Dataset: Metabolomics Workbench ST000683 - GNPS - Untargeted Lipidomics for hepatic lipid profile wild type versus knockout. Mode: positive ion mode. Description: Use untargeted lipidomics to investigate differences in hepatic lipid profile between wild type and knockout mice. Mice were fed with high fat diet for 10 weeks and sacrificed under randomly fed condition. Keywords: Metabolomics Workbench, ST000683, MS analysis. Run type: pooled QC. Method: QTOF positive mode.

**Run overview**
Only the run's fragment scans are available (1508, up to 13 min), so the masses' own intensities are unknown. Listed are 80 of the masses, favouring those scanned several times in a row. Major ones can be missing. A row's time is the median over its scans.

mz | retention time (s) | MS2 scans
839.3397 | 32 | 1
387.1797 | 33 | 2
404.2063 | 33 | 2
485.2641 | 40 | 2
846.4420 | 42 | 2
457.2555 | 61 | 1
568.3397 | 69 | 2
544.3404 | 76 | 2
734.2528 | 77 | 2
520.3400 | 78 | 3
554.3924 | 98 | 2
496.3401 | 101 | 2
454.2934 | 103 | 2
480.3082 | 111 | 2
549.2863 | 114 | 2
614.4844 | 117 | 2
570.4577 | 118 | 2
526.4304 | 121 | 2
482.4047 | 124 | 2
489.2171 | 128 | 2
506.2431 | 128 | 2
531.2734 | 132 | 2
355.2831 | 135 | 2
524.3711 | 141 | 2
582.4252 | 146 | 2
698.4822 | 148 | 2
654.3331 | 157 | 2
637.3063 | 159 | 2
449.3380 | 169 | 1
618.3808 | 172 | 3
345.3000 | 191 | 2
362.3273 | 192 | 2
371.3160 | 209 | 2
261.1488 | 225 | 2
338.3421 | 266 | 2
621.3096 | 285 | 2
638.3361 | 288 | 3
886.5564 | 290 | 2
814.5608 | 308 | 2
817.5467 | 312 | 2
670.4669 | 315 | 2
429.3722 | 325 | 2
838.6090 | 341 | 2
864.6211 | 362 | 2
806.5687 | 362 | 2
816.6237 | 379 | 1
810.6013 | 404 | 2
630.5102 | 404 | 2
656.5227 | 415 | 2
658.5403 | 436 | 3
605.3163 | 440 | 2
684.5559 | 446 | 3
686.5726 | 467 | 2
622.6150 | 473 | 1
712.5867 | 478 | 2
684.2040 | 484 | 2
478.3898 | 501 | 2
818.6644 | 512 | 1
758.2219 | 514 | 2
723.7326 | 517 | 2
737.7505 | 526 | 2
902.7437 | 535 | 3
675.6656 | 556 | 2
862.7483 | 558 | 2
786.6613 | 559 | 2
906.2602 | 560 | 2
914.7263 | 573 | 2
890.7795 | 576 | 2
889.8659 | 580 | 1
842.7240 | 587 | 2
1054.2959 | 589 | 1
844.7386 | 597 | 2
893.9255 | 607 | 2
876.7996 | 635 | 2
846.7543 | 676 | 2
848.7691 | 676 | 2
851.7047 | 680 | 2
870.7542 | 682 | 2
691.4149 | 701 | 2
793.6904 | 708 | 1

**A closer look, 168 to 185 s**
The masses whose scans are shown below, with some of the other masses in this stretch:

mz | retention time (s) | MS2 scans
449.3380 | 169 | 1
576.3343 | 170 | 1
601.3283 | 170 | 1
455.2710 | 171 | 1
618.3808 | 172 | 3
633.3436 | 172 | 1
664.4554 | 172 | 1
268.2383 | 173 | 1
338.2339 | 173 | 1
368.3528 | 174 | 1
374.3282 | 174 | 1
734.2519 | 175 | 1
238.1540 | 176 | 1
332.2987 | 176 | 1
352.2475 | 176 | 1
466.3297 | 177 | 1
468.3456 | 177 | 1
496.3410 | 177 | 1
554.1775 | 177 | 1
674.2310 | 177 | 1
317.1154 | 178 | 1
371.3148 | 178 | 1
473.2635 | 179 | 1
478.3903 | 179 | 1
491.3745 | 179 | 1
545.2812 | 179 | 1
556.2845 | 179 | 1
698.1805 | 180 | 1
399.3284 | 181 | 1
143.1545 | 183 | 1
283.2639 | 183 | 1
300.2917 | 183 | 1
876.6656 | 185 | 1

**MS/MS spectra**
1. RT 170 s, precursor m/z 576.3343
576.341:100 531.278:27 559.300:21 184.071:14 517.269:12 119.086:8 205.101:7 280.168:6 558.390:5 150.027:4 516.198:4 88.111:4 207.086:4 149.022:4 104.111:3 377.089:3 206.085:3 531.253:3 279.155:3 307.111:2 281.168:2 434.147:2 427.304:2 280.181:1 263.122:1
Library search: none. Formula: undetermined. Mass differences fit C2H7N to 531.278. By mass alone: 119.086 C9H11+, 88.111 C5H14N+.

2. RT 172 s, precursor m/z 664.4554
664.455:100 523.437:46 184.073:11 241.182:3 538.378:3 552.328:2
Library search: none. Formula candidates: C34H67NO9P+ 0.35. Mass differences fit C2H8NO4P to 523.437.

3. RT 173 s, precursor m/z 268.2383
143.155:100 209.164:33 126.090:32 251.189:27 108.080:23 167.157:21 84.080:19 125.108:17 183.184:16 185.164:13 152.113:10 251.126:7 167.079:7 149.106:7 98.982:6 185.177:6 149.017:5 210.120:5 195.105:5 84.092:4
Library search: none. Formula: undetermined. Mass differences fit C3H9N to 209.164. By mass alone: 143.155 C8H19N2+, 125.108 C7H13N2+, 108.080 C7H10N+, 84.080 C5H10N+. Often a marker: 84.080 (lysine or pipecolate immonium); isomers are possible.

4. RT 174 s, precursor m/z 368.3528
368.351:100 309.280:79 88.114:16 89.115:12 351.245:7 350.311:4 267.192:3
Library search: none. Formula candidates: C23H46NO2+ 0.19. Mass differences fit C3H9N to 309.280.

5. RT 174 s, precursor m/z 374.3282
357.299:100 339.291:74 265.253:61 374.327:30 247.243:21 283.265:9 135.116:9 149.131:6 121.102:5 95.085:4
Lipid MG 18:1 (C21H40O4, [M+NH4]+); chains and positions are not fixed.
Annotated peaks: 95.085: C7H11+; 121.102: C9H13+; 135.116: C10H15+; 247.243: C18H31+; 265.253: C18H33O+; 283.265: C18H35O2+ (loss of C3H9NO2); 339.291: C21H39O3+ (loss of H2O + NH3); 357.299: C21H41O4+ (loss of NH3); 374.327: C21H44NO4+ (precursor)

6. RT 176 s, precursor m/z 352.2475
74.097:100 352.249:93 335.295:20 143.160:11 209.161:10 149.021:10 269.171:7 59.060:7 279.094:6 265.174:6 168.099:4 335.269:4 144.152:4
Composition C20H34NO4+; not identified further. A better scan would help confirm this.
Annotated peaks: 74.097: C4H12N+; 352.249: C20H34NO4+ (precursor)

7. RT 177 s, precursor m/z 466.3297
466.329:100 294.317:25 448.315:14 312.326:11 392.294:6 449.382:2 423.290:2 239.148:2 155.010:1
C23H49NO6P+; most likely C23H48NO6P as [M+H]+. No structure assigned. Likely class: Glycerophospholipids.
Annotated peaks: 155.010: C3H8O5P+; 294.317: C20H40N+; 312.326: C20H42NO+; 392.294: C20H43NO4P+ (loss of C3H6O2); 423.290: C21H44O6P+ (loss of C2H5N); 466.329: C23H49NO6P+ (precursor)

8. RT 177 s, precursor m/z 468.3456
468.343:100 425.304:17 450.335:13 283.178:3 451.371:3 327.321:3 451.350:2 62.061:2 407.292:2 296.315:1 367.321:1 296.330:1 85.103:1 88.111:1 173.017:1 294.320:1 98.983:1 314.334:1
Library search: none. Formula candidates: C23H51NO6P+ 0.84; C25H46N3O5+ 0.08. If right, neutral C23H50NO6P, [M+H]+. Assuming C23H51NO6P+: assigned product ions: 450.335 C23H49NO5P+, 425.304 C21H46O6P+, 407.292 C21H44O5P+, 367.321 C23H43O3+, 296.330 C20H42N+, 88.111 C5H14N+. Mass differences fit H2O to 450.335.

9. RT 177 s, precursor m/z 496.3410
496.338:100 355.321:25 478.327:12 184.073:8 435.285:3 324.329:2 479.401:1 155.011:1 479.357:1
Composition C24H51NO7P+; not identified further.
Annotated peaks: 155.011: C3H8O5P+; 184.073: C5H15NO4P+; 355.321: C22H43O3+; 435.285: C22H44O6P+ (loss of C2H7NO); 478.327: C24H49NO6P+ (loss of H2O); 496.338: C24H51NO7P+ (precursor)

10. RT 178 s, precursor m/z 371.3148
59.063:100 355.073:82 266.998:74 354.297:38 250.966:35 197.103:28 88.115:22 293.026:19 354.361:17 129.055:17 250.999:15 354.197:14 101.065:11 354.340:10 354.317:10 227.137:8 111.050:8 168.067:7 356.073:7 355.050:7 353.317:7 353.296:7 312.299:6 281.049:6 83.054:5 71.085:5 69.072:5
Composition C22H43O4+; not identified further. A better scan would help confirm this.

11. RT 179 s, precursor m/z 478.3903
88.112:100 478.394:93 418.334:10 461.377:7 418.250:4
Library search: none. Formula candidates: C29H52NO4+ 0.56. If right, neutral C29H51NO4, [M+H]+. Assuming C29H52NO4+: fragments: 418.334 C26H44NO3+, 88.112 C5H14N+.

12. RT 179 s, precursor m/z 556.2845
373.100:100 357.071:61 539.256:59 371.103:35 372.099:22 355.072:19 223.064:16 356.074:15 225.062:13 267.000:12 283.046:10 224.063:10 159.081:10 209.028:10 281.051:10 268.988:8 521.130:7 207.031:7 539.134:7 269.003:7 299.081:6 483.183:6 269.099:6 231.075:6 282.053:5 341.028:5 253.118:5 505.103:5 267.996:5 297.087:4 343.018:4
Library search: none. Formula candidates: C30H42N3O5S+ 0.30. Mass differences fit NH3 to 539.256.

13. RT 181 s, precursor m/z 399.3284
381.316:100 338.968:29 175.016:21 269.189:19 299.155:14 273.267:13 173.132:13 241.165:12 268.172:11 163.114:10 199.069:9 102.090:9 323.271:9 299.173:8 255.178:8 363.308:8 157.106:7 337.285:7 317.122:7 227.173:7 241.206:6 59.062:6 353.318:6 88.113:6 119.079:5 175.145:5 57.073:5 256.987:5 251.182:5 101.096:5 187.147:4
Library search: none. Formula candidates: C27H43O2+ 0.39. By mass alone: 88.113 C5H14N+.

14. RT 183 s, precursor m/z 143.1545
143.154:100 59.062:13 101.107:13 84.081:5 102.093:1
C8H19N2+; most likely C8H18N2 as [M+H]+. No structure assigned.
Annotated peaks: 84.081: C5H10N+ (loss of C3H9N); 101.107: C5H13N2+ (loss of C3H6); 143.154: C8H19N2+ (precursor)
Chance of each structure for C8H18N2 [M+H]+: N,N'-di(propan-2-yl)ethene-1,2-diamine, CC(C)NC=CNC(C)C (6%); N,N'-di(propan-2-yl)ethanimidamide, CC(=NC(C)C)NC(C)C (6%); none of these (88%)

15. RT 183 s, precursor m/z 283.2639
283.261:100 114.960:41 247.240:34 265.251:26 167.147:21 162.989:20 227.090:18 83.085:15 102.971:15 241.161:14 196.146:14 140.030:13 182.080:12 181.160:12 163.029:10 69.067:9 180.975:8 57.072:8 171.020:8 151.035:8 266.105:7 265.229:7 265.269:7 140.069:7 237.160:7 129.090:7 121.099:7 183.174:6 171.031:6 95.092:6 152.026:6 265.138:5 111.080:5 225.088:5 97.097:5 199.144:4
Ion formula probably C18H35O2+.

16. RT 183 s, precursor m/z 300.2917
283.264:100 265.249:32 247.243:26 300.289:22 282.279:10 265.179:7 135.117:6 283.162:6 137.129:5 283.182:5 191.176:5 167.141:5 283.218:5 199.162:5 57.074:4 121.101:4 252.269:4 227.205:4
Ion formula probably C18H38NO2+. Another ion of the same compound would help confirm this.
Annotated peaks: 121.101: C9H13+; 135.117: C10H15+; 247.243: C18H31+ (loss of 2 H2O + NH3); 252.269: C17H34N+ (loss of CH4O2); 282.279: C18H36NO+ (loss of H2O); 283.264: C18H35O2+ (loss of NH3); 300.289: C18H38NO2+ (precursor)

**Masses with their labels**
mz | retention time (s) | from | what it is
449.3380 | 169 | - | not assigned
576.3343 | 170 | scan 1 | not assigned
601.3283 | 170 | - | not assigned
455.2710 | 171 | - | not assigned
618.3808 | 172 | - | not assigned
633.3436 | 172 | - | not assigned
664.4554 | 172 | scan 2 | not assigned
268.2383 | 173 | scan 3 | not assigned
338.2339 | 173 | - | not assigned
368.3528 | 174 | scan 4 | not assigned
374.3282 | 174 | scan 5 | MG 18:1, C21H40O4 [M+NH4]+
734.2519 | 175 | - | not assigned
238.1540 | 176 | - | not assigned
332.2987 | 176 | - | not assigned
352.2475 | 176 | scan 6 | probably C20H34NO4+
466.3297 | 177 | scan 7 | probably C23H48NO6P [M+H]+
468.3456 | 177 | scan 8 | not assigned
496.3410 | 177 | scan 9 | C24H51NO7P+
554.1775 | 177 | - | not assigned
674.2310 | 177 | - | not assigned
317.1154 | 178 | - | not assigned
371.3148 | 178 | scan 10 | probably C22H43O4+
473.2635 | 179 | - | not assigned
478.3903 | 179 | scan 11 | not assigned
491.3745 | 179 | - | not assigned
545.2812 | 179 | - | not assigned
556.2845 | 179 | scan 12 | not assigned
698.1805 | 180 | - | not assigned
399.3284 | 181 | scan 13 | not assigned
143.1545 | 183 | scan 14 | probably C8H18N2 [M+H]+
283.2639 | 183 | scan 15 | tentatively C18H35O2+
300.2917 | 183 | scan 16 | tentatively C18H38NO2+
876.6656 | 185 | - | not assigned